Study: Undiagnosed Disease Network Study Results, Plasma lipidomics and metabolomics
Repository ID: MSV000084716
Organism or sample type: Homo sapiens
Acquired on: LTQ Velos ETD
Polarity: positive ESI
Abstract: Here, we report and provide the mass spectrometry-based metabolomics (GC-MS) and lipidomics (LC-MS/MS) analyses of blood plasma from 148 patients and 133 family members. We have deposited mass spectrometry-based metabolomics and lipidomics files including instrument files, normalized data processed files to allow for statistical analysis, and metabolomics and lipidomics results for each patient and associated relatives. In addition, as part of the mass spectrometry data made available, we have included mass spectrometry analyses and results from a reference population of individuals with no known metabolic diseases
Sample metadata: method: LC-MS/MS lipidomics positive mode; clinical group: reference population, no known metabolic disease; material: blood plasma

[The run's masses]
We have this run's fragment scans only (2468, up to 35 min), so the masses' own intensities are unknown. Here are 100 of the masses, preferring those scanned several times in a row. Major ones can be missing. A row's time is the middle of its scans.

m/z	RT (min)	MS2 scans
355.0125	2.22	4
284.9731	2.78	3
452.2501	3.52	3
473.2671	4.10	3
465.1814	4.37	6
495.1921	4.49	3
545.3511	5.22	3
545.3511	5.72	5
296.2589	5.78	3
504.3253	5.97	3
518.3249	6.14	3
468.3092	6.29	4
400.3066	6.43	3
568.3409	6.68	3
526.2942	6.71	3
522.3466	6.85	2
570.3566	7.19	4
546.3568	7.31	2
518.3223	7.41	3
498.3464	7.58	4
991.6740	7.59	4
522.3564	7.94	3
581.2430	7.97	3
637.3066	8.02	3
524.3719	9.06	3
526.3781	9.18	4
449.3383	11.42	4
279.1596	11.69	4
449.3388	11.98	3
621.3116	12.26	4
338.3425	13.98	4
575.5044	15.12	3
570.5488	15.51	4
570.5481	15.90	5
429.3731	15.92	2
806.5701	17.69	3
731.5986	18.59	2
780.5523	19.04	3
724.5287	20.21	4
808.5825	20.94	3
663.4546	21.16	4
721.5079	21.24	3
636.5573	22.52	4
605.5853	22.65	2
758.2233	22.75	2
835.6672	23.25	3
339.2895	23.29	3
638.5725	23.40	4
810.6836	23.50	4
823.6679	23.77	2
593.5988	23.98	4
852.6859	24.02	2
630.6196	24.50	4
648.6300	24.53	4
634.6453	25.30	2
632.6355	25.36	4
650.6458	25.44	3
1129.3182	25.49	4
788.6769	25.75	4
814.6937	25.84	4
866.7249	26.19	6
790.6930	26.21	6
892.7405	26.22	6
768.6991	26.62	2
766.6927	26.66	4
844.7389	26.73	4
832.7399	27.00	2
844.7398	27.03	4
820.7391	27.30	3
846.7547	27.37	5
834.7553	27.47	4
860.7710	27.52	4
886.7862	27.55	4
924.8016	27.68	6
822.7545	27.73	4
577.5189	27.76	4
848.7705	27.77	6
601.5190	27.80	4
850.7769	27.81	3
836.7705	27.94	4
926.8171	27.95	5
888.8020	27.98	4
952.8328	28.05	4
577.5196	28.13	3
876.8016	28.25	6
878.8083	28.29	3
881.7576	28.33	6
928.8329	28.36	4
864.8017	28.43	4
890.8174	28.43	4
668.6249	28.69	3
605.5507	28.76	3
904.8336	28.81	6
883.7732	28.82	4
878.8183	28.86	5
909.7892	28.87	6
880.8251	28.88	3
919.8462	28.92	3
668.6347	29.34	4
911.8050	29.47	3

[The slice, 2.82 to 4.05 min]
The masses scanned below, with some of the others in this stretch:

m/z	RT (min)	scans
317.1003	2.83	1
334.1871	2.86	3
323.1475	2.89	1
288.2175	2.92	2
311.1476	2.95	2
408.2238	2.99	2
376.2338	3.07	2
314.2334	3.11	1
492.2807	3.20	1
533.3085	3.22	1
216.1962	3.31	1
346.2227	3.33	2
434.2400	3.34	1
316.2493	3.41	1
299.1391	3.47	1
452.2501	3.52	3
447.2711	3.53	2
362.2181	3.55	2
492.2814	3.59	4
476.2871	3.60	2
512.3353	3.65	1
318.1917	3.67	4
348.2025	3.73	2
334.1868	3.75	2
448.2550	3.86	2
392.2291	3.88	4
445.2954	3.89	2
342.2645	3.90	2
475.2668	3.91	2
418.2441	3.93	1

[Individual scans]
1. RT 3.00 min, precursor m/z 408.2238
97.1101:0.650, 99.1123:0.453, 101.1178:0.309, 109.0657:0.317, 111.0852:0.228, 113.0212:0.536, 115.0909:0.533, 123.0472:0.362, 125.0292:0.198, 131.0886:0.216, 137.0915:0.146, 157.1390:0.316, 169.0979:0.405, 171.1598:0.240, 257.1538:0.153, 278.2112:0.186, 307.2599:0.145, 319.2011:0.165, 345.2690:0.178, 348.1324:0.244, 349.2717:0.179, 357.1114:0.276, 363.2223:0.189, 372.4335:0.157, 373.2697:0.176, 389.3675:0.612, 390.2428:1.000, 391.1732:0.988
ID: Small ions: 169.0979 C8H13N2O2+, 109.0657 C7H9O+.

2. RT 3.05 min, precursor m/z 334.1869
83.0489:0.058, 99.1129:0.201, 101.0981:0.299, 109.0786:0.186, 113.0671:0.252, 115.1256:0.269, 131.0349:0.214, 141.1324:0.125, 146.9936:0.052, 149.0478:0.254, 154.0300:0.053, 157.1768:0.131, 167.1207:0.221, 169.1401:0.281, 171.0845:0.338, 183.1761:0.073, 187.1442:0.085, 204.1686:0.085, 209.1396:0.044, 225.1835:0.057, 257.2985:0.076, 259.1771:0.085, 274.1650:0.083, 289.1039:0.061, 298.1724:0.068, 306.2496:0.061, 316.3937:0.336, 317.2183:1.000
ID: Ion formula C15H28NO7+; adduct and structure open. A better scan would help confirm this. Some main peaks are unassigned, so the spectrum may be mixed.

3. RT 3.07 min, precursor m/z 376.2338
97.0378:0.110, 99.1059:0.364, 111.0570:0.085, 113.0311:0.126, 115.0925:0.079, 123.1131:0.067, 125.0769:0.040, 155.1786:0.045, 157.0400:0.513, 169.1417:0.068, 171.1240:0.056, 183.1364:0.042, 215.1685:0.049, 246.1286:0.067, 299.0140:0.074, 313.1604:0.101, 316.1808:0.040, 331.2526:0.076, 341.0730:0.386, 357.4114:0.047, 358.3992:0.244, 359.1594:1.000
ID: Best ion formula, uncertain: C18H34NO7+. A better scan would help confirm this. Some main peaks are unassigned, so the spectrum may be mixed.

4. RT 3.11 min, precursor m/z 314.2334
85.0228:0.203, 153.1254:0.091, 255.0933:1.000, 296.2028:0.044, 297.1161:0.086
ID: Best ion formula, uncertain: C17H32NO4+. A better scan would help confirm this. Some main peaks are unassigned, so the spectrum may be mixed.

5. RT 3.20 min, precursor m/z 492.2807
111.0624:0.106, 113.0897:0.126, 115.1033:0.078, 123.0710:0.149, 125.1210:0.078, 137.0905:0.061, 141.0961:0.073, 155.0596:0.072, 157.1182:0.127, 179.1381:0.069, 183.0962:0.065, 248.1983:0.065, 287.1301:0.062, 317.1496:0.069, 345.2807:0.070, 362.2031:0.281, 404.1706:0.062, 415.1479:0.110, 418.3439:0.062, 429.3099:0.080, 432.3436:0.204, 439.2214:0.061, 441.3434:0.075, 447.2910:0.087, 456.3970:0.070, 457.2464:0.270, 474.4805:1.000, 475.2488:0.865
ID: Ion formula C23H42NO10+; adduct and structure open. A better scan would help confirm this.

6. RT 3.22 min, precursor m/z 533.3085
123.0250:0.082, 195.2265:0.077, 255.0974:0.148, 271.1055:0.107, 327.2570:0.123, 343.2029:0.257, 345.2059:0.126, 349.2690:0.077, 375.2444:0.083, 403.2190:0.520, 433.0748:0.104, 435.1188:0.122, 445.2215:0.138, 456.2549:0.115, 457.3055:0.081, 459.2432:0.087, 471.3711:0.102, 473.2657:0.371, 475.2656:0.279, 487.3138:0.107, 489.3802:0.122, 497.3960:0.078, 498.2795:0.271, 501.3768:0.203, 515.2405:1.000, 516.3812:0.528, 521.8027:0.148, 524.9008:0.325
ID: Best ion formula, uncertain: C28H46NaO8+. A better scan would help confirm this. Some main peaks are unassigned, so the spectrum may be mixed.

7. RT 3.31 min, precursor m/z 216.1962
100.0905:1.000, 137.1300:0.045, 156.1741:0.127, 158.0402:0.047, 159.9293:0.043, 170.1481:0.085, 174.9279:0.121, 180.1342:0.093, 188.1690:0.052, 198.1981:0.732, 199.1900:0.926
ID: Best ion formula, uncertain: C12H26NO2+. A better scan would help confirm this. Some main peaks are unassigned, so the spectrum may be mixed.

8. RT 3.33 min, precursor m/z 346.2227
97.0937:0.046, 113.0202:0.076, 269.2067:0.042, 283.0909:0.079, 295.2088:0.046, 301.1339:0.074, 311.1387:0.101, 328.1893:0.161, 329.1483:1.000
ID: Ion formula C17H32NO6+; adduct and structure open. A better scan would help confirm this. Some main peaks are unassigned, so the spectrum may be mixed.

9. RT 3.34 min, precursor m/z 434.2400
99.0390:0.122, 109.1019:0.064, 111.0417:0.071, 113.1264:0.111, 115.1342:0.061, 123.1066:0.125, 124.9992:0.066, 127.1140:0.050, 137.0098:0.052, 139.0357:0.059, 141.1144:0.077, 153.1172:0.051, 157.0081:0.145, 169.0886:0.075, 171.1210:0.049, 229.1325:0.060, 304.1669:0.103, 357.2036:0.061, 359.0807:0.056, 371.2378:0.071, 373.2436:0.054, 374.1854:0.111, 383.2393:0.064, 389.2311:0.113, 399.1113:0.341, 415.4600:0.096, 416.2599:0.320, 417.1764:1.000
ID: Best ion formula, uncertain: C20H36NO9+. A better scan would help confirm this. Some main peaks are unassigned, so the spectrum may be mixed.

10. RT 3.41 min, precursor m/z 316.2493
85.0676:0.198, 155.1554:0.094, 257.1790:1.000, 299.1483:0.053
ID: Best ion formula, uncertain: C17H34NO4+. Some main peaks are unassigned, so the spectrum may be mixed.

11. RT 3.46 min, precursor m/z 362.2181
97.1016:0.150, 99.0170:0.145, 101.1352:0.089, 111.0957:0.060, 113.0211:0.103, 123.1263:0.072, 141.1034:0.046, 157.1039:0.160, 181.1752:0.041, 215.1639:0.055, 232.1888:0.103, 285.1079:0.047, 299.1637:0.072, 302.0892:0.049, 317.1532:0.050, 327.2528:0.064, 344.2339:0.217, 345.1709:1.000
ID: Ion formula C17H32NO7+; adduct and structure open. A better scan would help confirm this. Some main peaks are unassigned, so the spectrum may be mixed.

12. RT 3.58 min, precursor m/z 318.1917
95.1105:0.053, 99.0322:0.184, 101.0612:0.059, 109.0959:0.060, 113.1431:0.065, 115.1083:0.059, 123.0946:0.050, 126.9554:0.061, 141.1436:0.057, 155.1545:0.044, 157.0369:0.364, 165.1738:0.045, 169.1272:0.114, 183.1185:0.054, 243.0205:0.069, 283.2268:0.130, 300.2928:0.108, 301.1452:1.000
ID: Ion formula C15H28NO6+; adduct and structure open. A better scan would help confirm this. Some main peaks are unassigned, so the spectrum may be mixed.

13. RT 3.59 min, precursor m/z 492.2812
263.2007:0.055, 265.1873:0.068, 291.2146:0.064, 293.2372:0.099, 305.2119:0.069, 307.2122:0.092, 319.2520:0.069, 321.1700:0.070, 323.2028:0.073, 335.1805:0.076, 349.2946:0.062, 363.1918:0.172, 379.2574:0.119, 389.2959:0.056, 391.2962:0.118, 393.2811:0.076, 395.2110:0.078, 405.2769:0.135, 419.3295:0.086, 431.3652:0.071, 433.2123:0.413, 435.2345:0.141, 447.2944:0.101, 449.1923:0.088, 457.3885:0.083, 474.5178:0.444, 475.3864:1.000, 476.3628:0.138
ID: Ion formula C23H42NO10+; adduct and structure open. A better scan would help confirm this. Some main peaks are unassigned, so the spectrum may be mixed.

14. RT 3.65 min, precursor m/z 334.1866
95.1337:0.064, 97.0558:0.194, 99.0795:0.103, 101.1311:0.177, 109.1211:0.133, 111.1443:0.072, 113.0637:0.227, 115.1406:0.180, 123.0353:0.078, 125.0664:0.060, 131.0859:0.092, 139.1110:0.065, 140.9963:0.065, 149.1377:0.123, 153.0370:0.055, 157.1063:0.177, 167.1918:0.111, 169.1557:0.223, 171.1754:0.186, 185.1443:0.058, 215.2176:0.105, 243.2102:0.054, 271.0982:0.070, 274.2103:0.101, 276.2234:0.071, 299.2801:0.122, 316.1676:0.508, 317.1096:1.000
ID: Ion formula C15H28NO7+; adduct and structure open. A better scan would help confirm this. Some main peaks are unassigned, so the spectrum may be mixed.

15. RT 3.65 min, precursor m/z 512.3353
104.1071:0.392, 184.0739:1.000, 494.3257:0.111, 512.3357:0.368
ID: Tentatively the lipid LPC 16:0;O (C24H50NO8P, [M+H]+).
Annotated peaks:
m/z 512.3357 C24H51NO8P+ precursor
m/z 494.3257 C24H49NO7P+ loss of H2O
m/z 184.0739 C5H15NO4P+
m/z 104.1071 C5H14NO+

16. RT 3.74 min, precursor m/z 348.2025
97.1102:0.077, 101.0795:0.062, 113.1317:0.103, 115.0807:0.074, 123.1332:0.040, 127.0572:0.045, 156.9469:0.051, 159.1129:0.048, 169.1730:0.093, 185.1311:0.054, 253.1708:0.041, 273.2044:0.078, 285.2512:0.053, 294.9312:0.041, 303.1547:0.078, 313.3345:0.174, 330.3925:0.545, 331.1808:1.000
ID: Best ion formula, uncertain: C16H30NO7+. A better scan would help confirm this.

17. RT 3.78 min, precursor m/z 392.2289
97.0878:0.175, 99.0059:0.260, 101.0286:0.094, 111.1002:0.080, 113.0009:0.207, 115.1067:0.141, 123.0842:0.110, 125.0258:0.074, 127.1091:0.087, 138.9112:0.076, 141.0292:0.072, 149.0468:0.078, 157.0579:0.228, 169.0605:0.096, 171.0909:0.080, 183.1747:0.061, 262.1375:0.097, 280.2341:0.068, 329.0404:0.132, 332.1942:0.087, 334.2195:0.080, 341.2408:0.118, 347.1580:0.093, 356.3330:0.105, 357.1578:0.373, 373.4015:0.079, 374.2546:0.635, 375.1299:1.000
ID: Best ion formula, uncertain: C18H34NO8+. A better scan would help confirm this. Some main peaks are unassigned, so the spectrum may be mixed.

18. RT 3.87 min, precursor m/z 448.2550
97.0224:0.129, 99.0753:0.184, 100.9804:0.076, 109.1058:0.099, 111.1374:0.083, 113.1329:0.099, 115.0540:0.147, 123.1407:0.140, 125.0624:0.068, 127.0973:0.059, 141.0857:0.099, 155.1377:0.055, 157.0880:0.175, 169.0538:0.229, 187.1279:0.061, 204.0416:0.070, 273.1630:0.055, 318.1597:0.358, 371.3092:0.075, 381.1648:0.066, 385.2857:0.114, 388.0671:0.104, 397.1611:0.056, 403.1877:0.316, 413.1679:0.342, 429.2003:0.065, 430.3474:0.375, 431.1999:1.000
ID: Small ions: 115.0540 C9H7+, 113.1329 C8H17+.

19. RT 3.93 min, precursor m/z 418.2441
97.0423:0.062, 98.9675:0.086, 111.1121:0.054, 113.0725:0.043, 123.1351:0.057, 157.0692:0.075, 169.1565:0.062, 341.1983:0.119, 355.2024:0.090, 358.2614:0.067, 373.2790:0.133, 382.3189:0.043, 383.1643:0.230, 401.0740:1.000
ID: Ion formula C20H36NO8+; adduct and structure open. A better scan would help confirm this. Some main peaks are unassigned, so the spectrum may be mixed.

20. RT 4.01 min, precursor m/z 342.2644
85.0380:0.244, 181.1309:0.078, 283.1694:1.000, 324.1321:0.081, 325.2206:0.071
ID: Best ion formula, uncertain: C19H36NO4+. A better scan would help confirm this.

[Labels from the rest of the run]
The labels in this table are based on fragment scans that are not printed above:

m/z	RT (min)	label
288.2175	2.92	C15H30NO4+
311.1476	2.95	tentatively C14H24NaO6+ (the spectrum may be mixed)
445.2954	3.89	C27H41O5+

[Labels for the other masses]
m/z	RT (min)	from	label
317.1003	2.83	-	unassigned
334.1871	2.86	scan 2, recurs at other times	probably C15H28NO7+ (the spectrum may be mixed) (perhaps background, or a peak's tail)
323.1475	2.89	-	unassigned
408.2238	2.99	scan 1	unassigned
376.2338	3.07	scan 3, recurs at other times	tentatively C18H34NO7+ (the spectrum may be mixed) (perhaps background, or a peak's tail)
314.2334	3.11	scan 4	tentatively C17H32NO4+ (the spectrum may be mixed)
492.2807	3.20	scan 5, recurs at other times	probably C23H42NO10+ (perhaps background, or a peak's tail)
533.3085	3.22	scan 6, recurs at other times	tentatively C28H46NaO8+ (the spectrum may be mixed) (perhaps background, or a peak's tail)
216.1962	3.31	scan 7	tentatively C12H26NO2+ (the spectrum may be mixed)
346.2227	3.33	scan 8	probably C17H32NO6+ (the spectrum may be mixed)
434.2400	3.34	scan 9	tentatively C20H36NO9+ (the spectrum may be mixed)
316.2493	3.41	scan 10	tentatively C17H34NO4+ (the spectrum may be mixed)
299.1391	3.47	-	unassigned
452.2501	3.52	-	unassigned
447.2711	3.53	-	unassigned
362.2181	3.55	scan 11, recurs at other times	probably C17H32NO7+ (the spectrum may be mixed) (perhaps background, or a peak's tail)
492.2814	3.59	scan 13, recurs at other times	probably C23H42NO10+ (the spectrum may be mixed) (perhaps background, or a peak's tail)
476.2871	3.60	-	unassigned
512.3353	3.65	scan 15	tentatively LPC 16:0;O, C24H50NO8P [M+H]+
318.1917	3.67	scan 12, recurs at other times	probably C15H28NO6+ (the spectrum may be mixed) (perhaps background, or a peak's tail)
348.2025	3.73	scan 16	tentatively C16H30NO7+
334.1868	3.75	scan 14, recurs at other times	probably C15H28NO7+ (the spectrum may be mixed) (perhaps background, or a peak's tail)
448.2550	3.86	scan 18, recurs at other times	unassigned (perhaps background, or a peak's tail)
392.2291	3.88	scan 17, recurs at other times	tentatively C18H34NO8+ (the spectrum may be mixed) (perhaps background, or a peak's tail)
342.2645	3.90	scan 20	tentatively C19H36NO4+
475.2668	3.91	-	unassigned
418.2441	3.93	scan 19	probably C20H36NO8+ (the spectrum may be mixed)